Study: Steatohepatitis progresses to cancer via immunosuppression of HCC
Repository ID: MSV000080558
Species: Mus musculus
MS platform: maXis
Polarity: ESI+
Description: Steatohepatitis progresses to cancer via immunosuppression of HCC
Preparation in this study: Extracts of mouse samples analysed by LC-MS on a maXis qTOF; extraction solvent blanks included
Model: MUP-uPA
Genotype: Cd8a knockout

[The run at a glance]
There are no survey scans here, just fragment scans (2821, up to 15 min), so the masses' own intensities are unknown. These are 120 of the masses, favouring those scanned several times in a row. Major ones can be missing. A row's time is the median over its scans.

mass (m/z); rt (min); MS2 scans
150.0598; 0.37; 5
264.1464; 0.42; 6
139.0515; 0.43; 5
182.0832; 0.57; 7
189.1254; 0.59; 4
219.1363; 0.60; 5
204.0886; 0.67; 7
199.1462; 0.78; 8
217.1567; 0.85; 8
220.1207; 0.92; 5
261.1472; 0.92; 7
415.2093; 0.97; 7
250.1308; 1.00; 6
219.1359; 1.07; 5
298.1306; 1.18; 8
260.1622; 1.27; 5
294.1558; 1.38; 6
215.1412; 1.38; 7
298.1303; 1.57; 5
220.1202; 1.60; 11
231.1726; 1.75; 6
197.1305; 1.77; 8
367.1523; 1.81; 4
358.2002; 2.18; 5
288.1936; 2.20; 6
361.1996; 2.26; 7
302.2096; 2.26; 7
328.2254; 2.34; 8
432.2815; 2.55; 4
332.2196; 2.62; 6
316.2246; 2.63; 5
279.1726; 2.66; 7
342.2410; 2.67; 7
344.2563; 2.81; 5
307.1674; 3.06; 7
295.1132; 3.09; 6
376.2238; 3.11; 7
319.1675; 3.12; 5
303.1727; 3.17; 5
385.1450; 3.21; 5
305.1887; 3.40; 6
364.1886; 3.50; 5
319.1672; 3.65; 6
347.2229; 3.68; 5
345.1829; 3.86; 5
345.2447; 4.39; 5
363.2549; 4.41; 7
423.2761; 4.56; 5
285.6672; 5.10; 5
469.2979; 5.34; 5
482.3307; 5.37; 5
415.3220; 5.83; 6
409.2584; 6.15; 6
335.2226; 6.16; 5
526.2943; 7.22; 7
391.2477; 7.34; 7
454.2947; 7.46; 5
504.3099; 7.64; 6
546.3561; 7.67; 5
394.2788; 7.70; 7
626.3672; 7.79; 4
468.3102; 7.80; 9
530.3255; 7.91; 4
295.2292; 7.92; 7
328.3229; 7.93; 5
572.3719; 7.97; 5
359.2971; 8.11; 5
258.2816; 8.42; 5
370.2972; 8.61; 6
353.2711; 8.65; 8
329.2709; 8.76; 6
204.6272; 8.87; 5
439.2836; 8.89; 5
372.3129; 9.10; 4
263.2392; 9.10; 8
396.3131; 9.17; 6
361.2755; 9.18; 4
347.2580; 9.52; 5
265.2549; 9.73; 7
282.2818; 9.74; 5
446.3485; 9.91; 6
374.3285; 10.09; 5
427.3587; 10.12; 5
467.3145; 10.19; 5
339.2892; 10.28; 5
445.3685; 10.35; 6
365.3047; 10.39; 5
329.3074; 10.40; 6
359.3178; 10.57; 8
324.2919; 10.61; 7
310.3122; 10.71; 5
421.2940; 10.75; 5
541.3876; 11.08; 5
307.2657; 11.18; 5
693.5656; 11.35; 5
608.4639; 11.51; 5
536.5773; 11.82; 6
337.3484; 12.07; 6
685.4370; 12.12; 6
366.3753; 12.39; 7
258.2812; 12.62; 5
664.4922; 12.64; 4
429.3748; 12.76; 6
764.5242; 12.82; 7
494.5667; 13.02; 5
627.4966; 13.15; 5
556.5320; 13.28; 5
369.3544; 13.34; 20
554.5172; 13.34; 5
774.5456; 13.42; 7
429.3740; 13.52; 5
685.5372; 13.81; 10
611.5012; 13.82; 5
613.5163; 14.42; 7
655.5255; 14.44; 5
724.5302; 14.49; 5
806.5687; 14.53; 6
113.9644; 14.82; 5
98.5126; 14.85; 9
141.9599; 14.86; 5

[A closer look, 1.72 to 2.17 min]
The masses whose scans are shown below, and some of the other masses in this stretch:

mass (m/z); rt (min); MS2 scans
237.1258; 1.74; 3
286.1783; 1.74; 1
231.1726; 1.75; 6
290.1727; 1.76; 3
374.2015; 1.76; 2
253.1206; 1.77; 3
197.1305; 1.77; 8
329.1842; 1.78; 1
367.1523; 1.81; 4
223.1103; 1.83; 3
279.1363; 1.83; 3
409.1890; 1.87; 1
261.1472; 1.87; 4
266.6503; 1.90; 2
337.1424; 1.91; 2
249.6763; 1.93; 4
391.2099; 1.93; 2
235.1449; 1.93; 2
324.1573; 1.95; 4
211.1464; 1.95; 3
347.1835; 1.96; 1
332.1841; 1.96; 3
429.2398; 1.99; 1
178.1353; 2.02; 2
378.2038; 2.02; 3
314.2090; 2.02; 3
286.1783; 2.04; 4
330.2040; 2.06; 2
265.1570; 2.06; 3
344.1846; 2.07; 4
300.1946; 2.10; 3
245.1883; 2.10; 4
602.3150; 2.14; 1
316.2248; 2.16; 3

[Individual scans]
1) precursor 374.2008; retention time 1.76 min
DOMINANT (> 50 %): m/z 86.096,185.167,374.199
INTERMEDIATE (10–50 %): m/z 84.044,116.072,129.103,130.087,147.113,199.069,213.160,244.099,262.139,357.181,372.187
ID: By mass alone: 116.072 C5H10NO2+, 86.096 C5H12N+. Commonly read as 86.096 (leucine or isoleucine immonium), though other structures fit.

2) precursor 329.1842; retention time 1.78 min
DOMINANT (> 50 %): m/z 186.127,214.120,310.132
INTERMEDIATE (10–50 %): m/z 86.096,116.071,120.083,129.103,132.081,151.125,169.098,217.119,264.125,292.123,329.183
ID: Ion C14H25N4O5+, likely [M+H]+ of C14H24N4O5; structure open.
Peaks:
  329.183: C14H25N4O5+ (precursor)
  217.119: C9H17N2O4+
  214.120: C9H16N3O3+
  169.098: C8H13N2O2+
  151.125: C9H15N2+
  132.081: C9H10N+
  129.103: C6H13N2O+
  120.083: C8H10N+
  116.071: C5H10NO2+
  86.096: C5H12N+
Ranked candidates for C14H24N4O5 [M+H]+:
  0.43 Asn-Val-Pro, CC(C)C(NC(=O)C(N)CC(N)=O)C(=O)N1CCCC1C(=O)O
  0.57 none of these

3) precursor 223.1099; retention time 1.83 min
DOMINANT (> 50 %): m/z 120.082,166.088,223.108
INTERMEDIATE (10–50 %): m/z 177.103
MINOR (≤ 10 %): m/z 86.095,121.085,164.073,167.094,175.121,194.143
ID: Glycyl-L-phenylalanine, C11H14N2O3, [M+H]+, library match (level 2). SMILES NCC(=O)NC(Cc1ccccc1)C(=O)O. Class: Carboxylic acids and derivatives.
Peaks:
  223.108: C11H15N2O3+ (precursor)
  177.103: C10H13N2O+
  166.088: C9H12NO2+ (piece *NC(Cc1ccccc1)C(=O)O)
  120.082: C8H10N+ phenylalanine immonium

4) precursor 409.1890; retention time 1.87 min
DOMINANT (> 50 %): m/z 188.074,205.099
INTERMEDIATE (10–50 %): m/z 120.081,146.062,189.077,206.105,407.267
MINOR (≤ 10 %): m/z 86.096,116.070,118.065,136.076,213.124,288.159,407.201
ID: Composition C22H25N4O4+; not identified further.
Peaks:
  288.159: C17H22NO3+
  213.124: C10H17N2O3+
  205.099: C11H13N2O2+
  188.074: C11H10NO2+
  146.062: C9H8NO+
  136.076: C8H10NO+
  120.081: C8H10N+
  118.065: C8H8N+
  116.070: C5H10NO2+
  86.096: C5H12N+

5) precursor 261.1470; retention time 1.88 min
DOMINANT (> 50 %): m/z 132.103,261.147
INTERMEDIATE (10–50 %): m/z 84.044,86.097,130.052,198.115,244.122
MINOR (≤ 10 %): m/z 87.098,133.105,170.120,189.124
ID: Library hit: gamma-Glutamylleucine; C11H20N2O5; [M+H]+; CC(C)CC(NC(=O)CCC(N)C(=O)O)C(=O)O. Stereochemistry is not determined. Belongs to Organic acids and derivatives / Carboxylic acids and derivatives.
Peaks:
  261.147: C11H21N2O5+ (precursor)
  244.122: C11H18NO5+
  198.115: C10H16NO3+
  170.120: C9H16NO2+
  132.103: C6H14NO2+
  130.052: C5H8NO3+
  86.097: C5H12N+
  84.044: C4H6NO+

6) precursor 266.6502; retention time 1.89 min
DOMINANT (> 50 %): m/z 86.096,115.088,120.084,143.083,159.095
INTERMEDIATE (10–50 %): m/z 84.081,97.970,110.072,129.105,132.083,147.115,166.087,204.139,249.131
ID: Unassigned.

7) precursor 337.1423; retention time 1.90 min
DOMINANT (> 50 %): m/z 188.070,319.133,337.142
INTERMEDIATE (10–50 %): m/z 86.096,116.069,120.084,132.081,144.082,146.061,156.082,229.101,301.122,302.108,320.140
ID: Ion C16H21N2O6+, likely [M+H]+ of C16H20N2O6; structure open.
Peaks:
  337.142: C16H21N2O6+ (precursor)
  319.133: C16H19N2O5+
  302.108: C16H16NO5+
  301.122: C16H17N2O4+
  229.101: C13H13N2O2+
  156.082: C11H10N+
  146.061: C9H8NO+
  144.082: C10H10N+
  132.081: C9H10N+
  86.096: C5H12N+
Ranked candidates for C16H20N2O6 [M+H]+:
  0.11 NC(Cc1cn(C2OC(CO)C(O)C2O)c2ccccc12)C(=O)O (in silico)
  0.89 none of these

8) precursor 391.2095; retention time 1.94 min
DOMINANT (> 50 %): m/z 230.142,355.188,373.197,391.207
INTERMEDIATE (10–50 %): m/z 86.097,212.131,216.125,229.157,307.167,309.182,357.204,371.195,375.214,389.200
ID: Ion C17H31N2O8+, likely [M+H]+ of C17H30N2O8; structure open. Likely class: Carboxylic acids and derivatives.
Peaks:
  373.197: C17H29N2O7+
  355.188: C17H27N2O6+
  309.182: C16H25N2O4+
  307.167: C16H23N2O4+
  230.142: C11H20NO4+
  229.157: C11H21N2O3+
  216.125: C10H18NO4+
  212.131: C11H18NO3+
  86.097: C5H12N+

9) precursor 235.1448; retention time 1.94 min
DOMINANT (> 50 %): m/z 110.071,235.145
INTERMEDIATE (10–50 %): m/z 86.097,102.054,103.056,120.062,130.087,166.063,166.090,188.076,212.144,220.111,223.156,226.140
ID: By mass alone: 86.097 C5H12N+. Commonly read as 86.097 (leucine or isoleucine immonium), though other structures fit.

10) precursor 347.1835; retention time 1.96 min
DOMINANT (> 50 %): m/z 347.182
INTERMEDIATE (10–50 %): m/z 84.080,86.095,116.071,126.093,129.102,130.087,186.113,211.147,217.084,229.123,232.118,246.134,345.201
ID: By mass alone: 116.071 C5H10NO2+, 86.095 C5H12N+, 84.080 C5H10N+. Commonly read as 86.095 (leucine or isoleucine immonium), 84.080 (lysine or pipecolate immonium), though other structures fit. Candidate ion formulas, none certain: C15H27N2O7+, score 0.17.

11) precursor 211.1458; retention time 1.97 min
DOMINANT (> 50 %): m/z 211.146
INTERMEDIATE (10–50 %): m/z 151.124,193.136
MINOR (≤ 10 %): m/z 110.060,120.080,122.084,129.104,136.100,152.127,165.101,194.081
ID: Tentative composition C11H19N2O2+.
Peaks:
  211.146: C11H19N2O2+ (precursor)
  193.136: C11H17N2O+
  151.124: C9H15N2+
  129.104: C6H13N2O+
  120.080: C8H10N+
  110.060: C6H8NO+

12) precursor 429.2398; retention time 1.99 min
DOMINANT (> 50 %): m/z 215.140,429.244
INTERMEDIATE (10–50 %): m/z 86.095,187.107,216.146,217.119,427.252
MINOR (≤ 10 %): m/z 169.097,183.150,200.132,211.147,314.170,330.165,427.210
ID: By mass alone: 86.095 C5H12N+. Commonly read as 86.095 (leucine or isoleucine immonium), though other structures fit. Candidate ion formulas, none certain: C24H33N2O5+, score 0.16.

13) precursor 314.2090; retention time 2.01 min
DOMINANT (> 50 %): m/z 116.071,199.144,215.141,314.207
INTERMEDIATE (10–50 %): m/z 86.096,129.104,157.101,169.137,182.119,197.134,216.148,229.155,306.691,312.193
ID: Ion C15H28N3O4+, likely [M+H]+ of C15H27N3O4; structure open.
Peaks:
  314.207: C15H28N3O4+ (precursor)
  229.155: C11H21N2O3+
  215.141: C10H19N2O3+
  199.144: C10H19N2O2+
  182.119: C10H16NO2+
  169.137: C9H17N2O+
  157.101: C12H13+
  129.104: C6H13N2O+
  116.071: C5H10NO2+
  86.096: C5H12N+

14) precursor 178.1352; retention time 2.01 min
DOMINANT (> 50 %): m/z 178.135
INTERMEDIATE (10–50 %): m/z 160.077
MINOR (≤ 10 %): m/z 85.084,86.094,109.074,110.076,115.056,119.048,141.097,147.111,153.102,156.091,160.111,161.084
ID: Tentative composition C10H16N3+. This ion alone may not settle the call.

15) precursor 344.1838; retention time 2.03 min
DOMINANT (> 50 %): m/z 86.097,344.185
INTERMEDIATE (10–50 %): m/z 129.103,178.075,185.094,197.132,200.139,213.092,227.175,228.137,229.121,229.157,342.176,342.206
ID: Ion C15H26N3O6+, likely [M+H]+ of C15H25N3O6; structure open. This scan alone may not settle the call.
Peaks:
  344.185: C15H26N3O6+ (precursor)
  229.157: C11H21N2O3+
  229.121: C10H17N2O4+
  228.137: C10H18N3O3+
  227.175: C12H23N2O2+
  213.092: C14H13O2+
  200.139: C9H18N3O2+
  197.132: C10H17N2O2+
  185.094: C8H13N2O3+
  129.103: C6H13N2O+
  86.097: C5H12N+

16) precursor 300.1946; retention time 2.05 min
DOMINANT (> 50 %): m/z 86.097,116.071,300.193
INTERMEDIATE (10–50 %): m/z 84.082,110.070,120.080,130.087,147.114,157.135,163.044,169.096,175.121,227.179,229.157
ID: Ion C14H26N3O4+, likely [M+H]+ of C14H25N3O4; structure open. This scan alone may not settle the call.
Peaks:
  300.193: C14H26N3O4+ (precursor)
  229.157: C11H21N2O3+
  227.179: C12H23N2O2+
  157.135: C8H17N2O+
  147.114: C6H15N2O2+
  130.087: C6H12NO2+
  120.080: C8H10N+
  116.071: C5H10NO2+
  110.070: C5H8N3+
  86.097: C5H12N+
  84.082: C5H10N+
Ranked candidates for C14H25N3O4 [M+H]+:
  0.07 Ala-Ile-Pro, CCC(C)C(NC(=O)C(C)N)C(=O)N1CCCC1C(=O)O
  0.04 Ala-Leu-Pro, CC(C)CC(NC(=O)C(C)N)C(=O)N1CCCC1C(=O)O
  0.04 Leu-Ala-Pro, CC(C)CC(N)C(=O)NC(C)C(=O)N1CCCC1C(=O)O
  0.85 none of these

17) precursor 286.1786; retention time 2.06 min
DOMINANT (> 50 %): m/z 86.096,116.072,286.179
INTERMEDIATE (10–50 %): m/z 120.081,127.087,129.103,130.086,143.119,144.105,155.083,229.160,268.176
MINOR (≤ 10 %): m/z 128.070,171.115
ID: Tentative composition C13H24N3O4+.
Peaks:
  286.179: C13H24N3O4+ (precursor)
  171.115: C8H15N2O2+
  155.083: C7H11N2O2+
  143.119: C7H15N2O+
  130.086: C6H12NO2+
  129.103: C6H13N2O+
  128.070: C6H10NO2+
  127.087: C6H11N2O+
  120.081: C8H10N+
  116.072: C5H10NO2+
  86.096: C5H12N+
Ranked candidates for C13H23N3O4 [M+H]+:
  0.10 CC(C)CC(N)C(=O)NCC(=O)N1CCCC1C(=O)O
  0.09 Ile-Gly-Pro, CCC(C)C(N)C(=O)NCC(=O)N1CCCC1C(=O)O
  0.07 Gly-Leu-Pro, CC(C)CC(NC(=O)CN)C(=O)N1CCCC1C(=O)O
  0.74 none of these

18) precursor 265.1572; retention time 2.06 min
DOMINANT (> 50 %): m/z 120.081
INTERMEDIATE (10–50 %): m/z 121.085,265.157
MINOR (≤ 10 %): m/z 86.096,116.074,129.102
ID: Likely Phenylalanylvaline, CC(C)C(NC(=O)C(N)Cc1ccccc1)C(=O)O or a close isomer (C14H20N2O3, [M+H]+). Likely class: Carboxylic acids and derivatives.
Peaks:
  265.157: C14H21N2O3+ (precursor)
  129.102: C6H13N2O+
  120.081: C8H10N+
  86.096: C5H12N+

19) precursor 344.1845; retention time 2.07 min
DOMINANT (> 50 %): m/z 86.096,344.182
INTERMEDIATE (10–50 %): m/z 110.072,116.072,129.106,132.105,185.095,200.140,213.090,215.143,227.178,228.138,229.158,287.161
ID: Tentative composition C15H26N3O6+. This scan alone may not settle the call.
Peaks:
  344.182: C15H26N3O6+ (precursor)
  287.161: C13H23N2O5+
  229.158: C11H21N2O3+
  228.138: C10H18N3O3+
  227.178: C12H23N2O2+
  213.090: C9H13N2O4+
  200.140: C9H18N3O2+
  185.095: C8H13N2O3+
  116.072: C5H10NO2+
  110.072: C5H8N3+
  86.096: C5H12N+
Ranked candidates for C15H25N3O6 [M+H]+:
  0.13 Asp-Pro-Ile, CCC(C)C(NC(=O)C1CCCN1C(=O)C(N)CC(=O)O)C(=O)O
  0.03 Asp-Pro-Leu, CC(C)CC(NC(=O)C1CCCN1C(=O)C(N)CC(=O)O)C(=O)O
  0.84 none of these

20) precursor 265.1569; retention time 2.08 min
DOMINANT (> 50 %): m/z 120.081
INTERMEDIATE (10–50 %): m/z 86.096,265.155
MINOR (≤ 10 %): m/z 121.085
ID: C14H20N2O3, [M+H]+: Phenylalanylvaline or an isomer (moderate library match). CC(C)C(NC(=O)C(N)Cc1ccccc1)C(=O)O.
Peaks:
  265.155: C14H21N2O3+ (precursor)
  120.081: C8H10N+
  86.096: C5H12N+

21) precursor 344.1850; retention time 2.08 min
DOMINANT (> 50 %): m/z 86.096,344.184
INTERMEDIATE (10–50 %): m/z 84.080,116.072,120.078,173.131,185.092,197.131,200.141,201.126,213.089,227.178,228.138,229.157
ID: By mass alone: 116.072 C5H10NO2+, 86.096 C5H12N+, 84.080 C5H10N+. Commonly read as 86.096 (leucine or isoleucine immonium), 84.080 (lysine or pipecolate immonium), though other structures fit. Candidate ion formulas, none certain: C15H26N3O6+, score 0.22.

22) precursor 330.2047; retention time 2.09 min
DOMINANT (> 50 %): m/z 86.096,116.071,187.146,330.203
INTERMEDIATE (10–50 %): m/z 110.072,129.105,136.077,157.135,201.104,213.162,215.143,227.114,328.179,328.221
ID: Ion C15H28N3O5+, likely [M+H]+ of C15H27N3O5; structure open. Likely class: Carboxylic acids and derivatives. This scan alone may not settle the call.
Peaks:
  330.203: C15H28N3O5+ (precursor)
  213.162: C11H21N2O2+
  201.104: C12H13N2O+
  187.146: C9H19N2O2+
  157.135: C8H17N2O+
  136.077: C8H10NO+
  116.071: C5H10NO2+
  110.072: C5H8N3+
  86.096: C5H12N+
Ranked candidates for C15H27N3O5 [M+H]+:
  0.07 Thr-Leu-Pro, CC(C)CC(NC(=O)C(N)C(C)O)C(=O)N1CCCC1C(=O)O
  0.05 Thr-Ile-Pro, CCC(C)C(NC(=O)C(N)C(C)O)C(=O)N1CCCC1C(=O)O
  0.88 none of these

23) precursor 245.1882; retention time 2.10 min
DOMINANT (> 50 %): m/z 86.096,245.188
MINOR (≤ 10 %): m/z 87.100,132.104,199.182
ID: Likely H-Ile-Leu-OH, CCC(C)C(N)C(=O)NC(CC(C)C)C(=O)O or a close isomer (C12H24N2O3, [M+H]+). Likely class: Carboxylic acids and derivatives.
Peaks:
  245.188: C12H25N2O3+ (precursor)
  199.182: C11H23N2O+
  132.104: C6H14NO2+
  86.096: C5H12N+

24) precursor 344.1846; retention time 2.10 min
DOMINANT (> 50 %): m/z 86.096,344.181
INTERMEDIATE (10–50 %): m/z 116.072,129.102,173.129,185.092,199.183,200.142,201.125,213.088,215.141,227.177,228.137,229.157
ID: Mass differences fit C5H7NO3 to 215.141. By mass alone: 116.072 C5H10NO2+, 86.096 C5H12N+. Commonly read as 86.096 (leucine or isoleucine immonium), though other structures fit. Candidate ion formulas, none certain: C15H26N3O6+, score 0.23.

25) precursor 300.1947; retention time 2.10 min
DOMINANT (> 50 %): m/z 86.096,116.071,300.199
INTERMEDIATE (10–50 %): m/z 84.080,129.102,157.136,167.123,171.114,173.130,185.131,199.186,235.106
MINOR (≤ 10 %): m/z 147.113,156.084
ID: By mass alone: 147.113 C6H15N2O2+, 116.071 C5H10NO2+, 86.096 C5H12N+, 84.080 C5H10N+. Commonly read as 86.096 (leucine or isoleucine immonium), 84.080 (lysine or pipecolate immonium), though other structures fit.

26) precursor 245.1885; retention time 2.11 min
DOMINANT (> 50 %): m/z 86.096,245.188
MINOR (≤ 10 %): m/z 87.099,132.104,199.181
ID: Likely H-Ile-Leu-OH, CCC(C)C(N)C(=O)NC(CC(C)C)C(=O)O or a close isomer (C12H24N2O3, [M+H]+). Likely class: Carboxylic acids and derivatives.
Peaks:
  245.188: C12H25N2O3+ (precursor)
  199.181: C11H23N2O+
  132.104: C6H14NO2+
  86.096: C5H12N+

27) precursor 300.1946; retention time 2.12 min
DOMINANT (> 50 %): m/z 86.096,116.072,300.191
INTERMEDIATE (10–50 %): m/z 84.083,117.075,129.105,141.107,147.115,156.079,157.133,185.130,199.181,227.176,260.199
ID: Ion C14H26N3O4+, likely [M+H]+ of C14H25N3O4; structure open.
Peaks:
  300.191: C14H26N3O4+ (precursor)
  227.176: C12H23N2O2+
  199.181: C11H23N2O+
  185.130: C9H17N2O2+
  157.133: C8H17N2O+
  156.079: C6H10N3O2+
  147.115: C6H15N2O2+
  116.072: C5H10NO2+
  86.096: C5H12N+
  84.083: C5H10N+

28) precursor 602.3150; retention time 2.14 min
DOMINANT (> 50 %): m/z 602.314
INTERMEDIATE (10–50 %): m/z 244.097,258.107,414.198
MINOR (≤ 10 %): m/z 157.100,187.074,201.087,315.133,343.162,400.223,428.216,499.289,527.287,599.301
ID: Mass differences fit C2H5NO2 to 527.287.

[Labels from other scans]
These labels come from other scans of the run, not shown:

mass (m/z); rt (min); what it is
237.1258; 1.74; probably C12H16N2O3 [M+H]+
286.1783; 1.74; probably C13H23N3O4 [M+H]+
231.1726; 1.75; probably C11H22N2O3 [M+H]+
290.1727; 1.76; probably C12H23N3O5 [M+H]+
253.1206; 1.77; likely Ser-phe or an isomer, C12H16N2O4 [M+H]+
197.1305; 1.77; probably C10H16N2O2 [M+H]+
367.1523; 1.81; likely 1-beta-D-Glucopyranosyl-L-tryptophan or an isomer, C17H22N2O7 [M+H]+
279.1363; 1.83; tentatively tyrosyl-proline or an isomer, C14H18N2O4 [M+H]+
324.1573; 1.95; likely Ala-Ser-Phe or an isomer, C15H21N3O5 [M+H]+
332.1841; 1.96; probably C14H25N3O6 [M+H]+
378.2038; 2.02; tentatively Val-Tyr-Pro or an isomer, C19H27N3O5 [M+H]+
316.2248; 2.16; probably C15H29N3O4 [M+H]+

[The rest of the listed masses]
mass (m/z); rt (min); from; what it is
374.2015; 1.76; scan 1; unknown
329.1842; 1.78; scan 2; probably C14H24N4O5 [M+H]+
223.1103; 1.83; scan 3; putatively Glycyl-L-phenylalanine, C11H14N2O3 [M+H]+
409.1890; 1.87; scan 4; C22H25N4O4+
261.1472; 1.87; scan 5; putatively gamma-Glutamylleucine or an isomer, C11H20N2O5 [M+H]+
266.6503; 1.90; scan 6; unknown
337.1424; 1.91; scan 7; probably C16H20N2O6 [M+H]+
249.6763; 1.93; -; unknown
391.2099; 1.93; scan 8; probably C17H30N2O8 [M+H]+
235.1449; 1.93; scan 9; unknown
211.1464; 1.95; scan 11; tentatively C11H19N2O2+
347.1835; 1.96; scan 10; unknown
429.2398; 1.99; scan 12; unknown
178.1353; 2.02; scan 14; tentatively C10H16N3+
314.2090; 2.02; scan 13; probably C15H27N3O4 [M+H]+
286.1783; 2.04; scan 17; tentatively C13H24N3O4+
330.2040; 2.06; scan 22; probably C15H27N3O5 [M+H]+
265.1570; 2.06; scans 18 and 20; likely Phenylalanylvaline or an isomer, C14H20N2O3 [M+H]+
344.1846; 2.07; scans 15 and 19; probably C15H25N3O6 [M+H]+
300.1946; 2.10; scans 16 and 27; probably C14H25N3O4 [M+H]+
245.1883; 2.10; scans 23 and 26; likely H-Ile-Leu-OH or an isomer, C12H24N2O3 [M+H]+
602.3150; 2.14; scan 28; unknown